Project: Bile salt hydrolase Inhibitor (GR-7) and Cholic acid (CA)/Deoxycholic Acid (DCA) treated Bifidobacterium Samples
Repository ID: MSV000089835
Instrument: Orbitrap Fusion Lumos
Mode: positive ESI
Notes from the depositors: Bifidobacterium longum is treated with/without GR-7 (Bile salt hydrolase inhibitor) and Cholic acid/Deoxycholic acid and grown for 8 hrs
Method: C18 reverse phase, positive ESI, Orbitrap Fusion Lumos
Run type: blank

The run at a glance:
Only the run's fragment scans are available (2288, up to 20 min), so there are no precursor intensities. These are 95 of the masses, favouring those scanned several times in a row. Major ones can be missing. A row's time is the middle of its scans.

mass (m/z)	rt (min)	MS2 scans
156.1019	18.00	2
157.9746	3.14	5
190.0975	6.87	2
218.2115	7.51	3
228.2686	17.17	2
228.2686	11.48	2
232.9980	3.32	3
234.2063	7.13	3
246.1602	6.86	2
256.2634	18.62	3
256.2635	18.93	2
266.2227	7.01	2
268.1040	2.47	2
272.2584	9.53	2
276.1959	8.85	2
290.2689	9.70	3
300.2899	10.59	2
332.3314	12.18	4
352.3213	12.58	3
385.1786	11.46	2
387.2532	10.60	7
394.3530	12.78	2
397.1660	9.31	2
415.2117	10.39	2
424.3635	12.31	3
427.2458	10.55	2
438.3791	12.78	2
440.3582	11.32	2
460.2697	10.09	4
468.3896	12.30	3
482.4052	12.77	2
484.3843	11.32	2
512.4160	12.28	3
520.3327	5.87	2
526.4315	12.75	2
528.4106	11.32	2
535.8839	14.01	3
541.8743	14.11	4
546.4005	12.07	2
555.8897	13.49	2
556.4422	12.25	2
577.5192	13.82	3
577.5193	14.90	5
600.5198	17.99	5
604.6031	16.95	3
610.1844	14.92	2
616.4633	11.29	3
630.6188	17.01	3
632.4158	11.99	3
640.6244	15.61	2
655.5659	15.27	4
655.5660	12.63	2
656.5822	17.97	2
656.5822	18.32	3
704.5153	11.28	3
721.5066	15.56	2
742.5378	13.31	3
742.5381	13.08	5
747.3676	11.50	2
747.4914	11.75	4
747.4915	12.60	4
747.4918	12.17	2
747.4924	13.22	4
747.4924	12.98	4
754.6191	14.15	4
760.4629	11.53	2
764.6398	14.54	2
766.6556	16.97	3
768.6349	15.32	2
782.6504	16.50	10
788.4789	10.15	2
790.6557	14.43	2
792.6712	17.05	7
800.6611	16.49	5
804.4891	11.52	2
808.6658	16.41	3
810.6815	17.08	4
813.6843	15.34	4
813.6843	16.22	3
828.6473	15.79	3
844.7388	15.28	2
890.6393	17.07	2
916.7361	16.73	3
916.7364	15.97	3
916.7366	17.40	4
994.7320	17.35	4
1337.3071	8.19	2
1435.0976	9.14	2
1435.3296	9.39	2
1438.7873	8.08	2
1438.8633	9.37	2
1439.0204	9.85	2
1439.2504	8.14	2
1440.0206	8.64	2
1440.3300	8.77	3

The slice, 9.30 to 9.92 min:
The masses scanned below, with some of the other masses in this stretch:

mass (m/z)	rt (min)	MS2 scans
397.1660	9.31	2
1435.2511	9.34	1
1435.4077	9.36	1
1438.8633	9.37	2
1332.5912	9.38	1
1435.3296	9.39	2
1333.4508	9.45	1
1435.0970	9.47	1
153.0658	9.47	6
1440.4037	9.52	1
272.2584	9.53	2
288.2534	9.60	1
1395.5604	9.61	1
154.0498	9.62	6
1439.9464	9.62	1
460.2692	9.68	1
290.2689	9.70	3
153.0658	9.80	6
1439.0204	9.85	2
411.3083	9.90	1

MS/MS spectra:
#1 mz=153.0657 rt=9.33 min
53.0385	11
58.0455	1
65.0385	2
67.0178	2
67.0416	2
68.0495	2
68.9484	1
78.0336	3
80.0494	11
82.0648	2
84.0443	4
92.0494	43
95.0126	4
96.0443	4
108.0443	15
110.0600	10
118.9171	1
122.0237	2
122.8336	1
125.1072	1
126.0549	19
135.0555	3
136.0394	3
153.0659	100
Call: [M+H]+ of C7H8N2O2; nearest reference Cn1ccc(=O)c(C(=N)O)c1, or a close isomer. Alternative with the same formula: N1-Methyl-2-pyridone-5-carboxamide (Cn1cc(C(=N)O)ccc1=O). Belongs to Organoheterocyclic compounds > Pyridines and derivatives.
Annotated peaks: m/z 53.0385 C4H5+ (loss of C3H4N2O2) | m/z 67.0178 C4H3O+ (loss of C3H6N2O) | m/z 68.0495 C4H6N+ (loss of C3H3NO2) | m/z 78.0336 C5H4N+ (loss of C2H5NO2) | m/z 80.0494 C5H6N+ (loss of C2H3NO2) | m/z 84.0443 C4H6NO+ (loss of C3H3NO) | m/z 92.0494 C6H6N+ (loss of CH3NO2) | m/z 95.0126 C5H3O2+ (loss of C2H6N2) | m/z 108.0443 C6H6NO+ (loss of CH3NO) | m/z 136.0394 C7H6NO2+ (loss of NH3) | m/z 153.0659 C7H9N2O2+ precursor

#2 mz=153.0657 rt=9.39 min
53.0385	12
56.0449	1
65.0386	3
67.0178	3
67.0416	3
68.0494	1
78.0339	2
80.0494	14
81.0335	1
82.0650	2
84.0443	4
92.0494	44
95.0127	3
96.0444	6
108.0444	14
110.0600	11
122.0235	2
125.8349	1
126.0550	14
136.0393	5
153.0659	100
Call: C7H8N2O2, [M+H]+: Cn1ccc(=O)c(C(=N)O)c1 or an isomer (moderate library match). (Pyridines and derivatives).
Annotated peaks: m/z 53.0385 C4H5+ (loss of C3H4N2O2) | m/z 67.0178 C4H3O+ (loss of C3H6N2O) | m/z 68.0494 C4H6N+ (loss of C3H3NO2) | m/z 78.0339 C5H4N+ (loss of C2H5NO2) | m/z 80.0494 C5H6N+ (loss of C2H3NO2) | m/z 84.0443 C4H6NO+ (loss of C3H3NO) | m/z 92.0494 C6H6N+ (loss of CH3NO2) | m/z 95.0127 C5H3O2+ (loss of C2H6N2) | m/z 108.0444 C6H6NO+ (loss of CH3NO) | m/z 136.0393 C7H6NO2+ (loss of NH3) | m/z 153.0659 C7H9N2O2+ precursor

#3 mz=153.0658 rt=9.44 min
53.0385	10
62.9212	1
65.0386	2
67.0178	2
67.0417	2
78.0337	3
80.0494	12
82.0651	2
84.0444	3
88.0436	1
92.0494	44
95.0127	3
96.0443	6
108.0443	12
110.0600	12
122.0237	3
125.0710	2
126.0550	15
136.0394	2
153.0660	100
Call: C7H8N2O2, [M+H]+: Cn1ccc(=O)c(C(=N)O)c1 or an isomer (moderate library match). Ambiguous: N1-Methyl-2-pyridone-5-carboxamide (Cn1cc(C(=N)O)ccc1=O) fits too. (Pyridines and derivatives).
Annotated peaks: m/z 53.0385 C4H5+ (loss of C3H4N2O2) | m/z 67.0178 C4H3O+ (loss of C3H6N2O) | m/z 78.0337 C5H4N+ (loss of C2H5NO2) | m/z 80.0494 C5H6N+ (loss of C2H3NO2) | m/z 84.0444 C4H6NO+ (loss of C3H3NO) | m/z 92.0494 C6H6N+ (loss of CH3NO2) | m/z 95.0127 C5H3O2+ (loss of C2H6N2) | m/z 108.0443 C6H6NO+ (loss of CH3NO) | m/z 136.0394 C7H6NO2+ (loss of NH3) | m/z 153.0660 C7H9N2O2+ precursor

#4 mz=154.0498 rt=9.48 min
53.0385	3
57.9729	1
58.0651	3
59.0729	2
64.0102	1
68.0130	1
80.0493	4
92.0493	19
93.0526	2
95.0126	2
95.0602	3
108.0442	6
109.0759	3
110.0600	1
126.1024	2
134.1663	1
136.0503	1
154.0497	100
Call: C7H8NO3+; most likely C7H7NO3 as [M+H]+. No structure assigned.
Annotated peaks: m/z 53.0385 C4H5+ (loss of C3H3NO3) | m/z 68.0130 C3H2NO+ (loss of C4H6O2) | m/z 80.0493 C5H6N+ (loss of C2H2O3) | m/z 92.0493 C6H6N+ (loss of CH2O3) | m/z 95.0126 C5H3O2+ (loss of C2H5NO) | m/z 108.0442 C6H6NO+ (loss of CH2O2) | m/z 110.0600 C6H8NO+ (loss of CO2) | m/z 154.0497 C7H8NO3+ precursor

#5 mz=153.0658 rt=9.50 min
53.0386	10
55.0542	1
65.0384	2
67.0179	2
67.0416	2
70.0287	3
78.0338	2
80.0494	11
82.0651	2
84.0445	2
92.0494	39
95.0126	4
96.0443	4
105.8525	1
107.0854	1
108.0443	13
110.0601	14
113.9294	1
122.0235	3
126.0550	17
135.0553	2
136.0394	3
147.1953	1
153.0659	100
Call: [M+H]+ of C7H8N2O2: N1-Methyl-2-pyridone-5-carboxamide, Cn1cc(C(N)=O)ccc1=O, or an isomer much like it. Likely class: Pyridines and derivatives.
Possible structures for C7H8N2O2 [M+H]+ (probability): N1-Methyl-2-pyridone-5-carboxamide, Cn1cc(C(N)=O)ccc1=O, p=0.48 | not listed, p=0.52
Annotated peaks: m/z 53.0386 C4H5+ (loss of C3H4N2O2) | m/z 65.0384 C5H5+ (loss of C2H4N2O2) | m/z 67.0179 C4H3O+ (loss of C3H6N2O) | m/z 70.0287 C3H4NO+ (loss of C4H5NO) | m/z 78.0338 C5H4N+ (loss of C2H5NO2) | m/z 80.0494 C5H6N+ (loss of C2H3NO2) | m/z 82.0651 C5H8N+ (loss of C2HNO2) | m/z 84.0445 C4H6NO+ (loss of C3H3NO) | m/z 92.0494 C6H6N+ (loss of CH3NO2) | m/z 95.0126 C5H3O2+ (loss of C2H6N2) | m/z 96.0443 C5H6NO+ (loss of C2H3NO) | m/z 108.0443 C6H6NO+ (loss of CH3NO) | m/z 110.0601 C6H8NO+ (loss of HNCO) | m/z 122.0235 C6H4NO2+ (loss of CH5N) | m/z 126.0550 C6H8NO2+ (loss of HCN) | m/z 135.0553 C7H7N2O+ (loss of H2O) | m/z 136.0394 C7H6NO2+ (loss of NH3) | m/z 153.0659 C7H9N2O2+ precursor

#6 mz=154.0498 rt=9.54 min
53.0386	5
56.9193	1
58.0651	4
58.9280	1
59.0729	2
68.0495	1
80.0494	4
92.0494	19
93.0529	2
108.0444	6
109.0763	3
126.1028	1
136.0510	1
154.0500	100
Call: C7H8NO3+; most likely C7H7NO3 as [M+H]+. No structure assigned.
Annotated peaks: m/z 53.0386 C4H5+ (loss of C3H3NO3) | m/z 68.0495 C4H6N+ (loss of C3H2O3) | m/z 80.0494 C5H6N+ (loss of C2H2O3) | m/z 92.0494 C6H6N+ (loss of CH2O3) | m/z 108.0444 C6H6NO+ (loss of CH2O2) | m/z 154.0500 C7H8NO3+ precursor

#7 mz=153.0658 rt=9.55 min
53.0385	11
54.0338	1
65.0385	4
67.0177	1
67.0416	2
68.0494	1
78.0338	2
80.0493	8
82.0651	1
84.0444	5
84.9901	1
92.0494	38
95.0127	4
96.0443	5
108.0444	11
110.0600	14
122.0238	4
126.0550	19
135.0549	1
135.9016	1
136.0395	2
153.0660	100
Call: [M+H]+ of C7H8N2O2: N1-Methyl-2-pyridone-5-carboxamide, Cn1cc(C(N)=O)ccc1=O, or an isomer much like it. Likely class: Pyridines and derivatives.
Possible structures for C7H8N2O2 [M+H]+ (probability): N1-Methyl-2-pyridone-5-carboxamide, Cn1cc(C(N)=O)ccc1=O, p=0.48 | not listed, p=0.52
Annotated peaks: m/z 53.0385 C4H5+ (loss of C3H4N2O2) | m/z 65.0385 C5H5+ (loss of C2H4N2O2) | m/z 78.0338 C5H4N+ (loss of C2H5NO2) | m/z 80.0493 C5H6N+ (loss of C2H3NO2) | m/z 84.0444 C4H6NO+ (loss of C3H3NO) | m/z 92.0494 C6H6N+ (loss of CH3NO2) | m/z 95.0127 C5H3O2+ (loss of C2H6N2) | m/z 96.0443 C5H6NO+ (loss of C2H3NO) | m/z 108.0444 C6H6NO+ (loss of CH3NO) | m/z 110.0600 C6H8NO+ (loss of HNCO) | m/z 122.0238 C6H4NO2+ (loss of CH5N) | m/z 126.0550 C6H8NO2+ (loss of HCN) | m/z 136.0395 C7H6NO2+ (loss of NH3) | m/z 153.0660 C7H9N2O2+ precursor

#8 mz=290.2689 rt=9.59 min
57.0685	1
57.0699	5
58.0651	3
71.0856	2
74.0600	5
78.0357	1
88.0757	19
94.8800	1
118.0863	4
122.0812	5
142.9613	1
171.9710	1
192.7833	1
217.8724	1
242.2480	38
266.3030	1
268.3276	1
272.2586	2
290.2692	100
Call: Ion formula C16H36NO3+; adduct and structure open. Likely class: Organonitrogen compounds.
Annotated peaks: m/z 57.0699 C4H9+ | m/z 58.0651 C3H8N+ | m/z 71.0856 C5H11+ | m/z 74.0600 C3H8NO+ | m/z 88.0757 C4H10NO+ | m/z 118.0863 C5H12NO2+ (loss of C11H24O) | m/z 122.0812 C4H12NO3+ (loss of C12H24) | m/z 242.2480 C15H32NO+ (loss of CH4O2) | m/z 272.2586 C16H34NO2+ (loss of H2O) | m/z 290.2692 C16H36NO3+ precursor

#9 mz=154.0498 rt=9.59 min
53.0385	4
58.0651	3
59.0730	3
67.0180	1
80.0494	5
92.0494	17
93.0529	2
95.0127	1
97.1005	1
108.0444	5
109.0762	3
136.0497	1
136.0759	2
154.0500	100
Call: C7H8NO3+; most likely C7H7NO3 as [M+H]+. No structure assigned.
Annotated peaks: m/z 53.0385 C4H5+ (loss of C3H3NO3) | m/z 67.0180 C4H3O+ (loss of C3H5NO2) | m/z 80.0494 C5H6N+ (loss of C2H2O3) | m/z 92.0494 C6H6N+ (loss of CH2O3) | m/z 95.0127 C5H3O2+ (loss of C2H5NO) | m/z 108.0444 C6H6NO+ (loss of CH2O2) | m/z 154.0500 C7H8NO3+ precursor

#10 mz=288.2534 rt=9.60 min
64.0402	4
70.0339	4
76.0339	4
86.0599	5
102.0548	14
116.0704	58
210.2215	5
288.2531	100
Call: Likely 2-(dodecylamino)-3-hydroxybutanoic acid, CCCCCCCCCCCCNC(C(=O)O)C(C)O or a close isomer (C16H33NO3, [M+H]+).
Possible structures for C16H33NO3 [M+H]+ (probability): 2-(dodecylamino)-3-hydroxybutanoic acid, CCCCCCCCCCCCNC(C(=O)O)C(C)O, p=0.34 | 3-[2-hydroxydodecyl(methyl)amino]propanoic acid, CCCCCCCCCCC(O)CN(C)CCC(=O)O, p=0.06 | not listed, p=0.60
Annotated peaks: m/z 64.0402 CH6NO2+ | m/z 86.0599 C4H8NO+ | m/z 102.0548 C4H8NO2+ (loss of C12H26O) | m/z 116.0704 C5H10NO2+ (loss of C11H24O) | m/z 210.2215 C14H28N+ (loss of C2H6O3) | m/z 288.2531 C16H34NO3+ precursor

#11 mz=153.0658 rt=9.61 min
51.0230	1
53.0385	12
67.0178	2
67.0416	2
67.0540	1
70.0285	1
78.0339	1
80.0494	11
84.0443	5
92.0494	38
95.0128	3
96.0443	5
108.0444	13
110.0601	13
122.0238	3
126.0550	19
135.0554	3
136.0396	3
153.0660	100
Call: [M+H]+ of C7H8N2O2: N1-Methyl-2-pyridone-5-carboxamide, Cn1cc(C(N)=O)ccc1=O, or an isomer much like it. Likely class: Pyridines and derivatives.
Possible structures for C7H8N2O2 [M+H]+ (probability): N1-Methyl-2-pyridone-5-carboxamide, Cn1cc(C(N)=O)ccc1=O, p=0.48 | not listed, p=0.52
Annotated peaks: m/z 53.0385 C4H5+ (loss of C3H4N2O2) | m/z 67.0178 C4H3O+ (loss of C3H6N2O) | m/z 80.0494 C5H6N+ (loss of C2H3NO2) | m/z 84.0443 C4H6NO+ (loss of C3H3NO) | m/z 92.0494 C6H6N+ (loss of CH3NO2) | m/z 95.0128 C5H3O2+ (loss of C2H6N2) | m/z 96.0443 C5H6NO+ (loss of C2H3NO) | m/z 108.0444 C6H6NO+ (loss of CH3NO) | m/z 110.0601 C6H8NO+ (loss of HNCO) | m/z 122.0238 C6H4NO2+ (loss of CH5N) | m/z 126.0550 C6H8NO2+ (loss of HCN) | m/z 135.0554 C7H7N2O+ (loss of H2O) | m/z 136.0396 C7H6NO2+ (loss of NH3) | m/z 153.0660 C7H9N2O2+ precursor

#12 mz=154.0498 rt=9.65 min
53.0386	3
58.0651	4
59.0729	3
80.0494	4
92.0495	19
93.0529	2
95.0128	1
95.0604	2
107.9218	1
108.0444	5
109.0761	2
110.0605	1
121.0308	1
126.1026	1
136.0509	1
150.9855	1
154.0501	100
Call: C7H8NO3+; most likely C7H7NO3 as [M+H]+. No structure assigned.
Annotated peaks: m/z 53.0386 C4H5+ (loss of C3H3NO3) | m/z 80.0494 C5H6N+ (loss of C2H2O3) | m/z 92.0495 C6H6N+ (loss of CH2O3) | m/z 95.0128 C5H3O2+ (loss of C2H5NO) | m/z 108.0444 C6H6NO+ (loss of CH2O2) | m/z 110.0605 C6H8NO+ (loss of CO2) | m/z 154.0501 C7H8NO3+ precursor

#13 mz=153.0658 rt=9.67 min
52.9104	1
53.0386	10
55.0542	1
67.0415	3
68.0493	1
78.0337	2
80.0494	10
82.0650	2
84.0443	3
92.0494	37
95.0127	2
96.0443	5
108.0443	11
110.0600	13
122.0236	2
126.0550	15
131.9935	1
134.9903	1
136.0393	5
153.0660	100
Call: [M+H]+ of C7H8N2O2: N1-Methyl-2-pyridone-5-carboxamide, Cn1cc(C(N)=O)ccc1=O, or an isomer much like it. Likely class: Pyridines and derivatives.
Possible structures for C7H8N2O2 [M+H]+ (probability): N1-Methyl-2-pyridone-5-carboxamide, Cn1cc(C(N)=O)ccc1=O, p=0.48 | not listed, p=0.52
Annotated peaks: m/z 53.0386 C4H5+ (loss of C3H4N2O2) | m/z 78.0337 C5H4N+ (loss of C2H5NO2) | m/z 80.0494 C5H6N+ (loss of C2H3NO2) | m/z 82.0650 C5H8N+ (loss of C2HNO2) | m/z 84.0443 C4H6NO+ (loss of C3H3NO) | m/z 92.0494 C6H6N+ (loss of CH3NO2) | m/z 95.0127 C5H3O2+ (loss of C2H6N2) | m/z 96.0443 C5H6NO+ (loss of C2H3NO) | m/z 108.0443 C6H6NO+ (loss of CH3NO) | m/z 110.0600 C6H8NO+ (loss of HNCO) | m/z 122.0236 C6H4NO2+ (loss of CH5N) | m/z 126.0550 C6H8NO2+ (loss of HCN) | m/z 136.0393 C7H6NO2+ (loss of NH3) | m/z 153.0660 C7H9N2O2+ precursor

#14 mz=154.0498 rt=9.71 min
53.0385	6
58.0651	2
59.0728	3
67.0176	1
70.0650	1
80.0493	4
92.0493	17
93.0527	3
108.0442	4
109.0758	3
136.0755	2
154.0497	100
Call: C7H8NO3+; most likely C7H7NO3 as [M+H]+. No structure assigned.
Annotated peaks: m/z 53.0385 C4H5+ (loss of C3H3NO3) | m/z 67.0176 C4H3O+ (loss of C3H5NO2) | m/z 70.0650 C4H8N+ (loss of C3O3) | m/z 80.0493 C5H6N+ (loss of C2H2O3) | m/z 92.0493 C6H6N+ (loss of CH2O3) | m/z 108.0442 C6H6NO+ (loss of CH2O2) | m/z 154.0497 C7H8NO3+ precursor

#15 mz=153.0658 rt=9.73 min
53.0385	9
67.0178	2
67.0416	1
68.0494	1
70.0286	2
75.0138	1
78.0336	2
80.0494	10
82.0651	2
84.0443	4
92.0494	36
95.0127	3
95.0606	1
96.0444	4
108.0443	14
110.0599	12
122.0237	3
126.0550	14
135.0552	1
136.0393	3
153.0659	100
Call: Level 3: C7H8N2O2 | [M+H]+ | Cn1ccc(=O)c(C(=N)O)c1 or isomer The spectrum does not separate it from N1-Methyl-2-pyridone-5-carboxamide (Cn1cc(C(=N)O)ccc1=O). (Organoheterocyclic compounds > Pyridines and derivatives).
Annotated peaks: m/z 53.0385 C4H5+ (loss of C3H4N2O2) | m/z 67.0178 C4H3O+ (loss of C3H6N2O) | m/z 68.0494 C4H6N+ (loss of C3H3NO2) | m/z 78.0336 C5H4N+ (loss of C2H5NO2) | m/z 80.0494 C5H6N+ (loss of C2H3NO2) | m/z 84.0443 C4H6NO+ (loss of C3H3NO) | m/z 92.0494 C6H6N+ (loss of CH3NO2) | m/z 95.0127 C5H3O2+ (loss of C2H6N2) | m/z 108.0443 C6H6NO+ (loss of CH3NO) | m/z 136.0393 C7H6NO2+ (loss of NH3) | m/z 153.0659 C7H9N2O2+ precursor

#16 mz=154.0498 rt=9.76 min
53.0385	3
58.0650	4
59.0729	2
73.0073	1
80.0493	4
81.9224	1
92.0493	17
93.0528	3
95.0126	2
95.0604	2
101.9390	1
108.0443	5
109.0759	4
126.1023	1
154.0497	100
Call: C7H8NO3+; most likely C7H7NO3 as [M+H]+. No structure assigned.
Annotated peaks: m/z 53.0385 C4H5+ (loss of C3H3NO3) | m/z 80.0493 C5H6N+ (loss of C2H2O3) | m/z 92.0493 C6H6N+ (loss of CH2O3) | m/z 95.0126 C5H3O2+ (loss of C2H5NO) | m/z 108.0443 C6H6NO+ (loss of CH2O2) | m/z 154.0497 C7H8NO3+ precursor

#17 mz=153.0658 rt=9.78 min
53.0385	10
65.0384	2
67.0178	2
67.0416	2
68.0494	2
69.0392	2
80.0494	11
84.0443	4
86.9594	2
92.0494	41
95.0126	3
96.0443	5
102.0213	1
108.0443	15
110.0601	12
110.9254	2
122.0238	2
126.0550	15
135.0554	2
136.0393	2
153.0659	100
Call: C7H8N2O2, [M+H]+: O=c1ccn(C)cc1C(=N)O or an isomer (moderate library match). (Pyridines and derivatives).
Annotated peaks: m/z 53.0385 C4H5+ (loss of C3H4N2O2) | m/z 67.0178 C4H3O+ (loss of C3H6N2O) | m/z 68.0494 C4H6N+ (loss of C3H3NO2) | m/z 80.0494 C5H6N+ (loss of C2H3NO2) | m/z 84.0443 C4H6NO+ (loss of C3H3NO) | m/z 92.0494 C6H6N+ (loss of CH3NO2) | m/z 95.0126 C5H3O2+ (loss of C2H6N2) | m/z 108.0443 C6H6NO+ (loss of CH3NO) | m/z 136.0393 C7H6NO2+ (loss of NH3) | m/z 153.0659 C7H9N2O2+ precursor

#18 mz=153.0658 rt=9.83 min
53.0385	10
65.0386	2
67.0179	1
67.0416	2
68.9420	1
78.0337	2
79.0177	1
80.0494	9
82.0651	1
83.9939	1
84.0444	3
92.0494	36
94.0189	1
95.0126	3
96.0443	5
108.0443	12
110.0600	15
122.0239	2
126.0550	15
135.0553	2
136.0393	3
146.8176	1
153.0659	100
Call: [M+H]+ of C7H8N2O2: N1-Methyl-2-pyridone-5-carboxamide, Cn1cc(C(N)=O)ccc1=O, or an isomer much like it. Likely class: Pyridines and derivatives.
Possible structures for C7H8N2O2 [M+H]+ (probability): N1-Methyl-2-pyridone-5-carboxamide, Cn1cc(C(N)=O)ccc1=O, p=0.48 | not listed, p=0.52
Annotated peaks: m/z 53.0385 C4H5+ (loss of C3H4N2O2) | m/z 65.0386 C5H5+ (loss of C2H4N2O2) | m/z 78.0337 C5H4N+ (loss of C2H5NO2) | m/z 80.0494 C5H6N+ (loss of C2H3NO2) | m/z 84.0444 C4H6NO+ (loss of C3H3NO) | m/z 92.0494 C6H6N+ (loss of CH3NO2) | m/z 95.0126 C5H3O2+ (loss of C2H6N2) | m/z 96.0443 C5H6NO+ (loss of C2H3NO) | m/z 108.0443 C6H6NO+ (loss of CH3NO) | m/z 110.0600 C6H8NO+ (loss of HNCO) | m/z 122.0239 C6H4NO2+ (loss of CH5N) | m/z 126.0550 C6H8NO2+ (loss of HCN) | m/z 135.0553 C7H7N2O+ (loss of H2O) | m/z 136.0393 C7H6NO2+ (loss of NH3) | m/z 153.0659 C7H9N2O2+ precursor

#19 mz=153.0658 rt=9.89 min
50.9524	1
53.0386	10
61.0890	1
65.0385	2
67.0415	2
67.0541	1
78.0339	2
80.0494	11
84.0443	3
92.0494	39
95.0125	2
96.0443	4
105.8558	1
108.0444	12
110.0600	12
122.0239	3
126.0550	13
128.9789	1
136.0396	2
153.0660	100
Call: Level 3: C7H8N2O2 | [M+H]+ | Cn1ccc(=O)c(C(=N)O)c1 or isomer Alternative with the same formula: N1-Methyl-2-pyridone-5-carboxamide (Cn1cc(C(=N)O)ccc1=O). Class: Organoheterocyclic compounds > Pyridines and derivatives.
Annotated peaks: m/z 53.0386 C4H5+ (loss of C3H4N2O2) | m/z 78.0339 C5H4N+ (loss of C2H5NO2) | m/z 80.0494 C5H6N+ (loss of C2H3NO2) | m/z 84.0443 C4H6NO+ (loss of C3H3NO) | m/z 92.0494 C6H6N+ (loss of CH3NO2) | m/z 95.0125 C5H3O2+ (loss of C2H6N2) | m/z 108.0444 C6H6NO+ (loss of CH3NO) | m/z 136.0396 C7H6NO2+ (loss of NH3) | m/z 153.0660 C7H9N2O2+ precursor

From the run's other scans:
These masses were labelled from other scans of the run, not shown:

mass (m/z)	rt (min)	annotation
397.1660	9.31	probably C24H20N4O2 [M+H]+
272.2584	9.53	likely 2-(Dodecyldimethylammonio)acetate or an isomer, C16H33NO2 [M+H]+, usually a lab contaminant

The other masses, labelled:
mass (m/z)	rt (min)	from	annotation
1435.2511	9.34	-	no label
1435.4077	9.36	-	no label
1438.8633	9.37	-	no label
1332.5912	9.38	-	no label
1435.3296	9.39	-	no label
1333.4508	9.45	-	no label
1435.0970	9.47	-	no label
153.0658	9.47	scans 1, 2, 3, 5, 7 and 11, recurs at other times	N1-Methyl-2-pyridone-5-carboxamide or an isomer, C7H8N2O2 [M+H]+ (perhaps background, or a peak's tail)
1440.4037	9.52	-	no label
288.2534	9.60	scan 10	likely 2-(dodecylamino)-3-hydroxybutanoic acid or an isomer, C16H33NO3 [M+H]+
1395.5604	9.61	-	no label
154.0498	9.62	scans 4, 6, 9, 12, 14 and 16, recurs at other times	probably C7H7NO3 [M+H]+ (perhaps background, or a peak's tail)
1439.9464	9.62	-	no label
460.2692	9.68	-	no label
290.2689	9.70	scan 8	C16H36NO3+
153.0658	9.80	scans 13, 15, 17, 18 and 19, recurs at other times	N1-Methyl-2-pyridone-5-carboxamide or an isomer, C7H8N2O2 [M+H]+ (perhaps background, or a peak's tail)
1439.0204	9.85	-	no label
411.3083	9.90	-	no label